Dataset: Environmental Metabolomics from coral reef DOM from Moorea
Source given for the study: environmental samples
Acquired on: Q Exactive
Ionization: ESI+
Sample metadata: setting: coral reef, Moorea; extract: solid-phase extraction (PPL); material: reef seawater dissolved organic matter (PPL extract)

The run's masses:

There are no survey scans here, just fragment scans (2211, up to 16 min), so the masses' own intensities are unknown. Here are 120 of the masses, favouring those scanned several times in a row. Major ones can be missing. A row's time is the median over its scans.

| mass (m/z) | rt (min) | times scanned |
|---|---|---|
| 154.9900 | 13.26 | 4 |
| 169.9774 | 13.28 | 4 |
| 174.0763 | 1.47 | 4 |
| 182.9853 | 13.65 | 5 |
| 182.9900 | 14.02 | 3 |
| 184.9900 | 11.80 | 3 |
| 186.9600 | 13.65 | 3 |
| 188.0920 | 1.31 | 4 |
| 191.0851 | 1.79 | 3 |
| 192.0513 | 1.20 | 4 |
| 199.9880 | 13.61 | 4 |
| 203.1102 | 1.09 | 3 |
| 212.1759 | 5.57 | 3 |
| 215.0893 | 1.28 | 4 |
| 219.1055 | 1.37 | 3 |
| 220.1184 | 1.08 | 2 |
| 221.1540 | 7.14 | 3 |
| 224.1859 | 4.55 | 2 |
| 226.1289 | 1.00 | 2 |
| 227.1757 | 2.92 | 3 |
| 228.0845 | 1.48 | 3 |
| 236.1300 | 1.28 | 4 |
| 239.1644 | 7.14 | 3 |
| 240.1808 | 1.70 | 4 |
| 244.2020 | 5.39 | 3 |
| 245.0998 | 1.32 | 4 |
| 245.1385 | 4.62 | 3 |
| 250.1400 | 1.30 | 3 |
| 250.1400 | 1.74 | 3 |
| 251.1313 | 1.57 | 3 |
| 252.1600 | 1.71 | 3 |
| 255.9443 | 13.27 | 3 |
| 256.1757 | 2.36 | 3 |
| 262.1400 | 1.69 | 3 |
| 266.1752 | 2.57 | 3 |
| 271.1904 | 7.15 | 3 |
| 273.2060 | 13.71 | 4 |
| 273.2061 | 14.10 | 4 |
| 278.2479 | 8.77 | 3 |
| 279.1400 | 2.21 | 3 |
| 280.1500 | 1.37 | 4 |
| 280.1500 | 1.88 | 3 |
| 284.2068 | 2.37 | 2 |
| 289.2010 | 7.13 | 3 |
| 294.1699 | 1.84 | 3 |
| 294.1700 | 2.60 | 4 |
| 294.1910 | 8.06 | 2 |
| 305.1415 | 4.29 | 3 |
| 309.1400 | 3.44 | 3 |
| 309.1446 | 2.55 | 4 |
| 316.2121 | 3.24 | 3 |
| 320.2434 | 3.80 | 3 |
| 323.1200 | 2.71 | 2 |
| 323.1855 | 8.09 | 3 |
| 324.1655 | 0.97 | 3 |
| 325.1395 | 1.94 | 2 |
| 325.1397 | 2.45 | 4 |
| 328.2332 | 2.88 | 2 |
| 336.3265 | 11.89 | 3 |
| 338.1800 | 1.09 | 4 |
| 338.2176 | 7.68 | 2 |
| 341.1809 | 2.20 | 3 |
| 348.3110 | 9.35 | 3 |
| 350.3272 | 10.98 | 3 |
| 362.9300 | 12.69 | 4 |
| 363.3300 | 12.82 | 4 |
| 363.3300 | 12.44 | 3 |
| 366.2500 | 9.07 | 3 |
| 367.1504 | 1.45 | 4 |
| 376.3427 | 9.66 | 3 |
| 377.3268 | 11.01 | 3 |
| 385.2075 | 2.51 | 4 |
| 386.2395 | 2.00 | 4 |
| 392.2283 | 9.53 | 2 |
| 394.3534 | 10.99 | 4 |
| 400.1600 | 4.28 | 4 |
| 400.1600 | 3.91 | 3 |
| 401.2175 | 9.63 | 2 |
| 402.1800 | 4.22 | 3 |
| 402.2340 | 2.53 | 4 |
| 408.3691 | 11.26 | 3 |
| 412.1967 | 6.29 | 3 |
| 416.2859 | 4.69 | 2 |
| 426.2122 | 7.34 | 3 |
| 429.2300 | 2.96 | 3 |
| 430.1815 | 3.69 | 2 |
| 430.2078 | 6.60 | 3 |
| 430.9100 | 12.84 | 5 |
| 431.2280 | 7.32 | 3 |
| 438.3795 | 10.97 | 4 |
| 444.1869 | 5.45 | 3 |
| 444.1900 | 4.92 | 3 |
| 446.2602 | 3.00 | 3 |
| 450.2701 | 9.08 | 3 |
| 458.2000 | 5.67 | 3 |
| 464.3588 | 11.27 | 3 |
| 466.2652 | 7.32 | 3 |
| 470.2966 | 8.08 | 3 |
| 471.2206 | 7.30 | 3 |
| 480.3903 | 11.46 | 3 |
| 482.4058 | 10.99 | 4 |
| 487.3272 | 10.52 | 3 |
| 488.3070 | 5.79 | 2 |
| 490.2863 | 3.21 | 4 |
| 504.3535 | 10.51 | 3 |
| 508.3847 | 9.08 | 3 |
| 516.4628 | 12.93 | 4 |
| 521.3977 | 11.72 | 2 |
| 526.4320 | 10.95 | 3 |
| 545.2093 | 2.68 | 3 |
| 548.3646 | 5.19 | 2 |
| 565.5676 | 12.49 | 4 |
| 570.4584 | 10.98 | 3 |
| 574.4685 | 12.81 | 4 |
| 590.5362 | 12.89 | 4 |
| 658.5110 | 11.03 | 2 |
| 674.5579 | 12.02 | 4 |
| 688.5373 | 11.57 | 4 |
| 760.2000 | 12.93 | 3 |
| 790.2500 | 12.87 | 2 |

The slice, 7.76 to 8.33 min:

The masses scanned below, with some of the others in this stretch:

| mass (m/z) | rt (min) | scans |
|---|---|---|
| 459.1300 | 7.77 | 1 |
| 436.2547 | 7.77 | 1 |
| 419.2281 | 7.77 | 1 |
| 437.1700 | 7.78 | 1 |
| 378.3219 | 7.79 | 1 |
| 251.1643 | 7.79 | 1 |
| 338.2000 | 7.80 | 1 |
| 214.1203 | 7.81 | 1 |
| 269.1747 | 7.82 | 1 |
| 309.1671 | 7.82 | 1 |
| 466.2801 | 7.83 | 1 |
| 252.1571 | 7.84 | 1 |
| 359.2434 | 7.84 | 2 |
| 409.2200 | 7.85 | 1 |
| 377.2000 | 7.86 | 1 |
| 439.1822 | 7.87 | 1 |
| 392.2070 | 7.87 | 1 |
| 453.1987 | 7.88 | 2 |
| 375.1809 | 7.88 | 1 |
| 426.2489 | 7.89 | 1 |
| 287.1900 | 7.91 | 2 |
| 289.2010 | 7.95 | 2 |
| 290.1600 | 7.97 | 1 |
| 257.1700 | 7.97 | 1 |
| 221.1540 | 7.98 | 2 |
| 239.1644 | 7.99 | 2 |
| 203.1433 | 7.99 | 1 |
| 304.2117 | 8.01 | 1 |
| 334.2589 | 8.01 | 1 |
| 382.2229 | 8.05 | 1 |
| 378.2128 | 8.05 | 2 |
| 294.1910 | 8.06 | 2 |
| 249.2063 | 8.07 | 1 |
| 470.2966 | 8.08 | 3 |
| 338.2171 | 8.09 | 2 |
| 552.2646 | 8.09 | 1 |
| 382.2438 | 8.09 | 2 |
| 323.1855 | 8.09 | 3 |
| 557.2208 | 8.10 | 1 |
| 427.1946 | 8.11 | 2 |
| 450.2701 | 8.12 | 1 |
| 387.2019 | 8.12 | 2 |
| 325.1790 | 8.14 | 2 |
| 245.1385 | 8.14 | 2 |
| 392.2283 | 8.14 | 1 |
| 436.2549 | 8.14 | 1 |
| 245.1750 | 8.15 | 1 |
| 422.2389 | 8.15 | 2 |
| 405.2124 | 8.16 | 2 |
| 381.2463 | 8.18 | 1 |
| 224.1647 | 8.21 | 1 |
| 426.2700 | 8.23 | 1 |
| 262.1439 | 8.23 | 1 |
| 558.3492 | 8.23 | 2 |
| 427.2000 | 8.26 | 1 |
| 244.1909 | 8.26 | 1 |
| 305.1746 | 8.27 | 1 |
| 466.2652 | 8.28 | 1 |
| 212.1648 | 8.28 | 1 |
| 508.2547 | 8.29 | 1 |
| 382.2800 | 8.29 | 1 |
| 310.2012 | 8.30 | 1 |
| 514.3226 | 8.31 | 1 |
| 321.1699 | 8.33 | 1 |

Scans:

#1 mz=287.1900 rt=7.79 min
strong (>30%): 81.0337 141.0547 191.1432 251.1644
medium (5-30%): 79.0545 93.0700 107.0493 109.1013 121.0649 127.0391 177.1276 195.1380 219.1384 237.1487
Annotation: Small ions: 109.1013 C8H13+, 93.0700 C7H9+, 81.0337 C5H5O+, 79.0545 C6H7+. No formula scored well. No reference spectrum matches.

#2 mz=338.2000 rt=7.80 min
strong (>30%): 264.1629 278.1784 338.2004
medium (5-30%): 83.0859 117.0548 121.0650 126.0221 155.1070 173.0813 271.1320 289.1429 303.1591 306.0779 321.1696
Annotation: Tentative composition C15H32NO5S+. Estimated probability 0.63.
Assigned peaks:
83.0859 C6H11+
117.0548 C5H9O3+
121.0650 C8H9O+
126.0221 C2H8NO3S+
155.1070 C9H15O2+
173.0813 C8H13O4+
264.1629 C12H26NO3S+ (loss of C3H6O2)
278.1784 C13H28NO3S+ (loss of C2H4O2)
338.2004 C15H32NO5S+ (precursor)

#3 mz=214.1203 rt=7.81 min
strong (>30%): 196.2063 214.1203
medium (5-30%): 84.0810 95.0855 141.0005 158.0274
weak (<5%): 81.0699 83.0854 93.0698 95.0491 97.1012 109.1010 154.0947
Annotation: Composition C12H17NNaO+; not identified further. Another ion of the same compound would help confirm this.

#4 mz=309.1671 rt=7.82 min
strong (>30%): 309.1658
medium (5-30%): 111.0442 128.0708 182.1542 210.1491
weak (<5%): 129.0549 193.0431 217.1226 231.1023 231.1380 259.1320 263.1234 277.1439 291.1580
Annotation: Tentative composition C15H26NaO5+. Another ion of the same compound would help confirm this.

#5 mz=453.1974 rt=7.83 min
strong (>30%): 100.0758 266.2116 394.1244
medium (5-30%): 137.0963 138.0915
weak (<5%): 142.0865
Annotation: Mass differences fit C3H9N to 394.1244. Small ions: 138.0915 C8H12NO+, 137.0963 C9H13O+, 100.0758 C5H10NO+. No formula scored well. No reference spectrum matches.

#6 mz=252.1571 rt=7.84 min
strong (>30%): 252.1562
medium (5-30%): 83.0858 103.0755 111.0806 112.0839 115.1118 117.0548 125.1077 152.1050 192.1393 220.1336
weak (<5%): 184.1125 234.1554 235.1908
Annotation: Small ions: 117.0548 C5H9O3+, 115.1118 C7H15O+, 111.0806 C7H11O+, 103.0755 C5H11O2+, 83.0858 C6H11+. No formula scored well. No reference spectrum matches.

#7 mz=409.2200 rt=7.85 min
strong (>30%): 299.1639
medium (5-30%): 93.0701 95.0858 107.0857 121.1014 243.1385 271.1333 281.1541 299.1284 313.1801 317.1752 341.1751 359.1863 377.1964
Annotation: Tentative composition C20H34NaO7+. Another ion of the same compound would help confirm this. Estimated probability 0.57.
Assigned peaks:
93.0701 C7H9+
95.0858 C7H11+
107.0857 C8H11+
121.1014 C9H13+
271.1333 C17H19O3+
281.1541 C19H21O2+
299.1639 C19H23O3+
313.1801 C20H25O3+
317.1752 C19H25O4+

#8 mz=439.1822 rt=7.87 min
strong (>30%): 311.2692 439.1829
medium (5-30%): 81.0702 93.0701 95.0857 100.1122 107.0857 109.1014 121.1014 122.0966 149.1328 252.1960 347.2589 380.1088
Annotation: Small ions: 149.1328 C11H17+, 122.0966 C8H12N+, 121.1014 C9H13+, 109.1014 C8H13+, 107.0857 C8H11+, 100.1122 C6H14N+, 95.0857 C7H11+, 93.0701 C7H9+, 81.0702 C6H9+. No formula scored well. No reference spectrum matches.

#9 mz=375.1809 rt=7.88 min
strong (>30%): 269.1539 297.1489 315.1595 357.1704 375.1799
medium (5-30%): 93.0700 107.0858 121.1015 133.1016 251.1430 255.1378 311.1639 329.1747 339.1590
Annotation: Composition C21H27O6+; not identified further. Estimated probability 1.00.
Assigned peaks:
93.0700 C7H9+
107.0858 C8H11+
121.1015 C9H13+
133.1016 C10H13+
251.1430 C18H19O+ (loss of C3H8O5)
255.1378 C17H19O2+ (loss of C4H8O4)
269.1539 C18H21O2+ (loss of C3H6O4)
297.1489 C19H21O3+ (loss of C2H6O3)
311.1639 C20H23O3+ (loss of CH2O2 + H2O)
315.1595 C19H23O4+ (loss of C2H4O2)
329.1747 C20H25O4+ (loss of CH2O2)
339.1590 C21H23O4+ (loss of 2 H2O)
357.1704 C21H25O5+ (loss of H2O)
375.1799 C21H27O6+ (precursor)

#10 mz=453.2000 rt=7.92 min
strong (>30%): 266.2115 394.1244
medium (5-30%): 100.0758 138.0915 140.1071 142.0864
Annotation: Tentative composition C23H30N2NaO6+. Another ion of the same compound would help confirm this.

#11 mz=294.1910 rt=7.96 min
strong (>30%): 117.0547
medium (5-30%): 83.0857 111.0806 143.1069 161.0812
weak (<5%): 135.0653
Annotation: Ion C13H28NO6+, likely [M+NH4]+ of C13H24O6; structure open. Estimated probability 0.84.
Assigned peaks:
83.0857 C6H11+
111.0806 C7H11O+
117.0547 C5H9O3+ (loss of C8H19NO3)
135.0653 C5H11O4+ (loss of C8H17NO2)
143.1069 C8H15O2+ (loss of C5H13NO4)
161.0812 C7H13O4+ (loss of C6H15NO2)

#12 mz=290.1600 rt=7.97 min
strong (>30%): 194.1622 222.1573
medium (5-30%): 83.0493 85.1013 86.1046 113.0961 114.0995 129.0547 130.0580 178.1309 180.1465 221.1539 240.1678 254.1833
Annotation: Composition C13H24NO6+; not identified further. This scan alone may not settle the call. Some main peaks are unassigned, so the spectrum may be mixed.

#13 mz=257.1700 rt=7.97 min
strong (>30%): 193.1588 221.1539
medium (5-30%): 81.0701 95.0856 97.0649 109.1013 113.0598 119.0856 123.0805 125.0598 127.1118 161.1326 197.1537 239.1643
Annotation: Small ions: 127.1118 C8H15O+, 123.0805 C8H11O+, 109.1013 C8H13+, 97.0649 C6H9O+, 95.0856 C7H11+, 81.0701 C6H9+. No formula scored well. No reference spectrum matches.

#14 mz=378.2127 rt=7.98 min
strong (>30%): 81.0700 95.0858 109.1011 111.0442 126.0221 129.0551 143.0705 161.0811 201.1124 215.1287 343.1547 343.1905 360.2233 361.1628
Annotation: Composition C17H32NO8+; not identified further. This scan alone may not settle the call. Estimated probability 0.98.
Assigned peaks:
81.0700 C6H9+
95.0858 C7H11+
109.1011 C8H13+
111.0442 C6H7O2+
129.0551 C6H9O3+
143.0705 C7H11O3+
161.0811 C7H13O4+
201.1124 C10H17O4+ (loss of C7H15NO4)
215.1287 C11H19O4+ (loss of C6H13NO4)

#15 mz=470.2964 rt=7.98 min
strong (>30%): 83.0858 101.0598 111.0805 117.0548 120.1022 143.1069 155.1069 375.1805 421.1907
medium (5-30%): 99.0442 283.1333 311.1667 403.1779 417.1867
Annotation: Composition C21H44NO10+; not identified further. This scan alone may not settle the call. Estimated probability 0.97.
Assigned peaks:
83.0858 C6H11+
99.0442 C5H7O2+
101.0598 C5H9O2+
111.0805 C7H11O+
117.0548 C5H9O3+
143.1069 C8H15O2+
155.1069 C9H15O2+

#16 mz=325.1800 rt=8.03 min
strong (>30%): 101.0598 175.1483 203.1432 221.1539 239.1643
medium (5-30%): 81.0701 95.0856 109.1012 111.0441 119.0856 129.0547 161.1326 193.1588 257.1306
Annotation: Tentative composition C21H25O3+. This scan alone may not settle the call. Estimated probability 0.88.
Assigned peaks:
81.0701 C6H9+
95.0856 C7H11+
101.0598 C5H9O2+
109.1012 C8H13+
111.0441 C6H7O2+
119.0856 C9H11+
129.0547 C6H9O3+ (loss of C15H16)
161.1326 C12H17+ (loss of C9H8O3)
175.1483 C13H19+ (loss of C8H6O3)
193.1588 C13H21O+ (loss of C8H4O2)
203.1432 C14H19O+ (loss of C7H6O2)
221.1539 C14H21O2+ (loss of C7H4O)

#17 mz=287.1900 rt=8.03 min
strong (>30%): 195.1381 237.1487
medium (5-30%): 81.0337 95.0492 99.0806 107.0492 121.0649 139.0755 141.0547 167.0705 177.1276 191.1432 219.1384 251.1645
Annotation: Small ions: 99.0806 C6H11O+, 95.0492 C6H7O+, 81.0337 C5H5O+. No formula scored well. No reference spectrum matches.

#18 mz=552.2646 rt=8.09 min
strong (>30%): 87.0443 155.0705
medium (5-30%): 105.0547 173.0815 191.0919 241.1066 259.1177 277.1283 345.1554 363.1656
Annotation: [M+NH4]+ of C24H38O13, probably CC(O)CC(=O)OC(C)CC(=O)OC(C)CC(=O)OC(C)CC(=O)OC(C)CC(=O)OC(C)CC(=O)O. Estimated probability 0.75. Class: Carboxylic acids and derivatives.
Assigned peaks:
87.0443 C4H7O2+
105.0547 C4H9O3+
155.0705 C8H11O3+
173.0815 C8H13O4+
191.0919 C8H15O5+
241.1066 C12H17O5+
259.1177 C12H19O6+
277.1283 C12H21O7+
345.1554 C16H25O8+
363.1656 C16H27O9+ (loss of C8H15NO4)
Candidates for C24H38O13 [M+NH4]+, with the chance of each:
CC(O)CC(=O)OC(C)CC(=O)OC(C)CC(=O)OC(C)CC(=O)OC(C)CC(=O)OC(C)CC(=O)O, p=75%
something else, p=25%

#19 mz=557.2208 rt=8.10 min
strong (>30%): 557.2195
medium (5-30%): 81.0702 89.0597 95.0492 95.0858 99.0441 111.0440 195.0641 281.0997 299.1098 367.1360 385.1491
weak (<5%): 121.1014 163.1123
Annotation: Elutes with scan 18, and the two masses fit one molecule, C24H38O13, as [M+NH4]+ there and [M+Na]+ here. So this ion is probably C24H38NaO13+.
Assigned peaks:
81.0702 C6H9+
89.0597 C4H9O2+
95.0492 C6H7O+
95.0858 C7H11+
99.0441 C5H7O2+
111.0440 C6H7O2+
121.1014 C9H13+
163.1123 C11H15O+
281.0997 C12H18NaO6+
299.1098 C12H20NaO7+
367.1360 C16H24NaO8+ (loss of C8H14O5)
385.1491 C18H25O9+ (loss of C6H13NaO4)
557.2195 C24H38NaO13+ (precursor)
Candidates for C24H38O13 [M+Na]+, with the chance of each:
CC(O)CC(=O)OC(C)CC(=O)OC(C)CC(=O)OC(C)CC(=O)OC(C)CC(=O)OC(C)CC(=O)O, p=53%
something else, p=47%

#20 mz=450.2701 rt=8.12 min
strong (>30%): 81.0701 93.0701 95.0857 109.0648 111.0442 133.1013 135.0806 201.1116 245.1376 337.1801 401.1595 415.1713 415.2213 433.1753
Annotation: Tentative composition C21H40NO9+. This scan alone may not settle the call. Estimated probability 0.71.
Assigned peaks:
81.0701 C6H9+
93.0701 C7H9+
95.0857 C7H11+
109.0648 C7H9O+
111.0442 C6H7O2+
133.1013 C10H13+
135.0806 C9H11O+
201.1116 C10H17O4+

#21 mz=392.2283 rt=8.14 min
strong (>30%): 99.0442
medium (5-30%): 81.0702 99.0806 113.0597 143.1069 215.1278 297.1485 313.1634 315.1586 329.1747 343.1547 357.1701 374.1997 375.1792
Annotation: Tentative composition C18H34NO8+. Estimated probability 0.79.
Assigned peaks:
81.0702 C6H9+
99.0442 C5H7O2+
99.0806 C6H11O+
113.0597 C6H9O2+
143.1069 C8H15O2+
215.1278 C11H19O4+ (loss of C7H15NO4)

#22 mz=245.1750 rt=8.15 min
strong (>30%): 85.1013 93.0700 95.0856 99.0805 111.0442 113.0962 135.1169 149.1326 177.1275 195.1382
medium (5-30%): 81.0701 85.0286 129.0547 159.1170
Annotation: Ion C13H25O4+, likely [M+H]+ of C13H24O4; structure open. Estimated probability 0.97.
Assigned peaks:
81.0701 C6H9+ (loss of C7H16O4)
85.0286 C4H5O2+ (loss of C9H20O2)
85.1013 C6H13+ (loss of C7H12O4)
93.0700 C7H9+
95.0856 C7H11+ (loss of C6H14O4)
99.0805 C6H11O+ (loss of C7H14O3)
111.0442 C6H7O2+
113.0962 C7H13O+ (loss of C6H12O3)
129.0547 C6H9O3+ (loss of C7H16O)
135.1169 C10H15+
149.1326 C11H17+
159.1170 C12H15+
177.1275 C12H17O+
195.1382 C12H19O2+

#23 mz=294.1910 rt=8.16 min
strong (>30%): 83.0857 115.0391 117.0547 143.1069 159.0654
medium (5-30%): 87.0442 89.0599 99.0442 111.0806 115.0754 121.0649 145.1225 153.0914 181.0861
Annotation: Ion C13H28NO6+, likely [M+NH4]+ of C13H24O6; structure open. Estimated probability 0.80.
Assigned peaks:
83.0857 C6H11+
87.0442 C4H7O2+
89.0599 C4H9O2+
99.0442 C5H7O2+
111.0806 C7H11O+
115.0391 C5H7O3+
115.0754 C6H11O2+ (loss of C7H17NO4)
117.0547 C5H9O3+ (loss of C8H19NO3)
121.0649 C8H9O+
143.1069 C8H15O2+ (loss of C5H13NO4)
145.1225 C8H17O2+ (loss of C5H11NO4)
153.0914 C9H13O2+
159.0654 C7H11O4+
181.0861 C10H13O3+

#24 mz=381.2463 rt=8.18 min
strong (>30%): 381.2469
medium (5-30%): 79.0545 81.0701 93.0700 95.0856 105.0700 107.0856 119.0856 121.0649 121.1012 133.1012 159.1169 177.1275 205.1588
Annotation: Candidate ion formulas, none certain: C22H37O3S+ 0.57. Assuming C22H37O3S+: fragments: 205.1588 C14H21O+, 177.1275 C12H17O+, 159.1169 C12H15+, 133.1012 C10H13+, 121.1012 C9H13+, 121.0649 C8H9O+, 119.0856 C9H11+, 107.0856 C8H11+, 105.0700 C8H9+, 95.0856 C7H11+, 93.0700 C7H9+, 81.0701 C6H9+, 79.0545 C6H7+. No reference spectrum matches.

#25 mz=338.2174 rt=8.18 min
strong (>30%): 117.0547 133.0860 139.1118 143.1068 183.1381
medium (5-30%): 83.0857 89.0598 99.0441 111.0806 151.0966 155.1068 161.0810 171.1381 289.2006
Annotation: Ion C15H32NO7+, likely [M+NH4]+ of C15H28O7; structure open. Estimated probability 0.87.
Assigned peaks:
83.0857 C6H11+
89.0598 C4H9O2+
99.0441 C5H7O2+
111.0806 C7H11O+
117.0547 C5H9O3+
133.0860 C6H13O3+
139.1118 C9H15O+
143.1068 C8H15O2+ (loss of C7H17NO5)
151.0966 C6H15O4+ (loss of C9H17NO3)
155.1068 C9H15O2+
161.0810 C7H13O4+ (loss of C8H19NO3)
171.1381 C10H19O2+ (loss of C5H13NO5)
183.1381 C11H19O2+

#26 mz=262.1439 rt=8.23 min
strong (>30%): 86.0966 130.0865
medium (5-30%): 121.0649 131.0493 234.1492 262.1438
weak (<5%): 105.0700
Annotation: Composition C15H20NO3+; not identified further. Estimated probability 1.00. Class: Carboxylic acids and derivatives.
Assigned peaks:
86.0966 C5H12N+ (loss of C10H8O3)
105.0700 C8H9+ (loss of C7H11NO3)
121.0649 C8H9O+ (loss of C7H11NO2)
130.0865 C6H12NO2+ (loss of C9H8O)
131.0493 C9H7O+ (loss of C6H13NO2)
234.1492 C14H20NO2+ (loss of CO)
262.1438 C15H20NO3+ (precursor)

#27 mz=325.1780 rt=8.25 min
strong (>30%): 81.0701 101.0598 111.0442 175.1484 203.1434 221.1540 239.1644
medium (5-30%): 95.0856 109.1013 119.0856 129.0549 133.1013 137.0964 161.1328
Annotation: Tentative composition C14H30O6P+. Another ion of the same compound would help confirm this. Estimated probability 0.70.
Assigned peaks:
81.0701 C6H9+
95.0856 C7H11+
101.0598 C5H9O2+
109.1013 C8H13+
111.0442 C6H7O2+
119.0856 C9H11+
129.0549 C6H9O3+
133.1013 C10H13+
137.0964 C9H13O+
161.1328 C12H17+
175.1484 C13H19+
221.1540 C14H21O2+
239.1644 C14H23O3+

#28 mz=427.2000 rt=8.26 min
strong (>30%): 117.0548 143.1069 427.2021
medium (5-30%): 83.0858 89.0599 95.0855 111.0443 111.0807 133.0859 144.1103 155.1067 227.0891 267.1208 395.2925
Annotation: Small ions: 155.1067 C9H15O2+, 143.1069 C8H15O2+, 133.0859 C6H13O3+, 117.0548 C5H9O3+, 111.0807 C7H11O+, 111.0443 C6H7O2+, 95.0855 C7H11+, 89.0599 C4H9O2+, 83.0858 C6H11+. Often a marker: 133.0859 (polyethylene glycol unit), 89.0599 (polyethylene glycol unit); isomers are possible. No formula scored well. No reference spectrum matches.

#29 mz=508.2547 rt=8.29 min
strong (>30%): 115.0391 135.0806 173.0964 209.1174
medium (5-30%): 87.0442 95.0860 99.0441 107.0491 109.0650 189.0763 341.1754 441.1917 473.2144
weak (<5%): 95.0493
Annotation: Ion C26H38NO9+, likely [M+NH4]+ of C26H34O9; structure open. Estimated probability 0.99. Class: Benzene and substituted derivatives.
Assigned peaks:
87.0442 C4H7O2+
95.0493 C6H7O+
95.0860 C7H11+
99.0441 C5H7O2+
107.0491 C7H7O+
109.0650 C7H9O+
115.0391 C5H7O3+
135.0806 C9H11O+
173.0964 C12H13O+
189.0763 C8H13O5+
209.1174 C12H17O3+
341.1754 C21H25O4+ (loss of C5H13NO5)
441.1917 C25H29O7+

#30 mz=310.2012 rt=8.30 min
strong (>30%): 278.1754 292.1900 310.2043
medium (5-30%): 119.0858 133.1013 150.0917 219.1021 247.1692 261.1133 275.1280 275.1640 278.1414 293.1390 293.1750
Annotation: Composition C17H28NO4+; not identified further.

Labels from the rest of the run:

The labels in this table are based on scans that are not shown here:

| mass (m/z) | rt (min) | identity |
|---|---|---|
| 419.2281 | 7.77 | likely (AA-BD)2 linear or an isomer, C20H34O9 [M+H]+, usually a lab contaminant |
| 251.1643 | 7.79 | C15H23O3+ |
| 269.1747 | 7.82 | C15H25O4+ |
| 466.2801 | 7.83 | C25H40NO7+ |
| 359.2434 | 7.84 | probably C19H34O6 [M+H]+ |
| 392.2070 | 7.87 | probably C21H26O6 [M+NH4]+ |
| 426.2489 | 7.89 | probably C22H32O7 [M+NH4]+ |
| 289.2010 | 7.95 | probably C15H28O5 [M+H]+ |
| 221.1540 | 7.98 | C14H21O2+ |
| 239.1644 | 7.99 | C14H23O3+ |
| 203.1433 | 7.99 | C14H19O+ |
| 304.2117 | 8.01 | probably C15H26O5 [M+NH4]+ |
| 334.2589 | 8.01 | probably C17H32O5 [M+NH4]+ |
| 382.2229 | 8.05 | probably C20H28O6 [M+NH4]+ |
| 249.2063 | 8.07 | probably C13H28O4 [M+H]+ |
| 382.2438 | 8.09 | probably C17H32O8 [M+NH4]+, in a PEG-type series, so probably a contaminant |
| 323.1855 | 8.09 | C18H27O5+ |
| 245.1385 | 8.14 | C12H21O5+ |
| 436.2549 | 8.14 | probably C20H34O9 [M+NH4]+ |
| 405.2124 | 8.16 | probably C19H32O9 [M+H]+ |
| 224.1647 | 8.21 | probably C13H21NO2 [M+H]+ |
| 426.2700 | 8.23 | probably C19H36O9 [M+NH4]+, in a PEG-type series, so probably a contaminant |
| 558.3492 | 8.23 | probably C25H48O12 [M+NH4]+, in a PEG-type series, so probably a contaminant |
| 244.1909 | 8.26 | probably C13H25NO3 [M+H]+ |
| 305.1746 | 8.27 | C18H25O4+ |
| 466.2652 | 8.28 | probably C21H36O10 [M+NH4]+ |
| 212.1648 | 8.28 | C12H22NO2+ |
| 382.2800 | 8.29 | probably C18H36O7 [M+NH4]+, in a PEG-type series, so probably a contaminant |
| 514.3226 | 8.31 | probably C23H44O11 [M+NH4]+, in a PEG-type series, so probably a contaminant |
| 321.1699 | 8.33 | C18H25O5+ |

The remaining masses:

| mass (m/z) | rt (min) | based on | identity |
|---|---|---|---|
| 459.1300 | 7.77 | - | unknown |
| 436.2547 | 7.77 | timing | probably [M+NH4]+ of the molecule that gives 419.2281 (likely (AA-BD)2 linear or an isomer), usually a lab contaminant |
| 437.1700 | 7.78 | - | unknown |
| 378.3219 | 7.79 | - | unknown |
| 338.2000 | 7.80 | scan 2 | tentatively C15H32NO5S+ |
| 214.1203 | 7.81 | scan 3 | probably C12H17NNaO+ |
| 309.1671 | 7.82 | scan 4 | tentatively C15H26NaO5+ |
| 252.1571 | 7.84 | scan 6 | unknown |
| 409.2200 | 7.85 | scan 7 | tentatively C20H34NaO7+ |
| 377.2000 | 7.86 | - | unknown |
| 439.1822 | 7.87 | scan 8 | unknown |
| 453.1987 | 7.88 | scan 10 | tentatively C23H30N2NaO6+ |
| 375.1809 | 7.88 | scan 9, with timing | probably [M+H]+ of the molecule that gives 392.2070 (C21H26O6) |
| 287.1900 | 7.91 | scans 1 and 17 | unknown |
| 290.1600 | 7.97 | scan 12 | probably C13H24NO6+ (the spectrum may be mixed) |
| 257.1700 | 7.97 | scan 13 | unknown |
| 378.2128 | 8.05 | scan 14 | probably C17H32NO8+ |
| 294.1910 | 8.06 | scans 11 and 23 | probably C13H24O6 [M+NH4]+, in a PEG-type series, so probably a contaminant |
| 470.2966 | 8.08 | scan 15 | probably C21H44NO10+, in a PEG-type series, so probably a contaminant |
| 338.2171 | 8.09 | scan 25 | probably C15H28O7 [M+NH4]+, in a PEG-type series, so probably a contaminant |
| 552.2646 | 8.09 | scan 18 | likely CC(O)CC(=O)OC(C)CC(=O)OC(C)CC(=O)OC(C)CC(=O)OC(C)CC(=O)OC(C)CC(=O)O, C24H38O13 [M+NH4]+, usually a lab contaminant |
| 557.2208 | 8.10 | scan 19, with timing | probably [M+Na]+ of the molecule that gives 552.2646 (C24H38O13), usually a lab contaminant |
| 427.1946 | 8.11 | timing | probably [M+Na]+ of the molecule that gives 405.2124 (C19H32O9) |
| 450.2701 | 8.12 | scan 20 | tentatively C21H40NO9+ |
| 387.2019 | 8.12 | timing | probably [M+H-H2O]+ of the molecule that gives 405.2124 (C19H32O9) |
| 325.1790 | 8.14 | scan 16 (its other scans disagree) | tentatively C21H25O3+ |
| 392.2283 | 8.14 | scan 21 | tentatively C18H34NO8+ |
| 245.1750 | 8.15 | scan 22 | probably C13H24O4 [M+H]+ |
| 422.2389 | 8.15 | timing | probably [M+NH4]+ of the molecule that gives 405.2124 (C19H32O9) |
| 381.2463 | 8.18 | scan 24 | unknown |
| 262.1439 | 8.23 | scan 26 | C15H20NO3+ |
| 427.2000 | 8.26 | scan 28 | unknown |
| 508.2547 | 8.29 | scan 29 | probably C26H34O9 [M+NH4]+ |
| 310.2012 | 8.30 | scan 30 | probably C17H28NO4+ |

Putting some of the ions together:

- At 7.77 min, 2 masses probably come from one molecule, likely (AA-BD)2 linear or an isomer (C20H34O9), usually a lab contaminant: 419.2281 [M+H]+ and 436.2547 [M+NH4]+.
- At 7.87 min, 2 masses probably come from one molecule, C21H26O6: 392.2070 [M+NH4]+ and 375.1809 [M+H]+.
- At 8.09 min, 2 masses probably come from one molecule, likely CC(O)CC(=O)OC(C)CC(=O)OC(C)CC(=O)OC(C)CC(=O)OC(C)CC(=O)OC(C)CC(=O)O (C24H38O13), usually a lab contaminant: 552.2646 [M+NH4]+ and 557.2208 [M+Na]+.
- At 8.16 min, 4 masses probably come from one molecule, C19H32O9: 405.2124 [M+H]+, 427.1946 [M+Na]+, 422.2389 [M+NH4]+ and 387.2019 [M+H-H2O]+.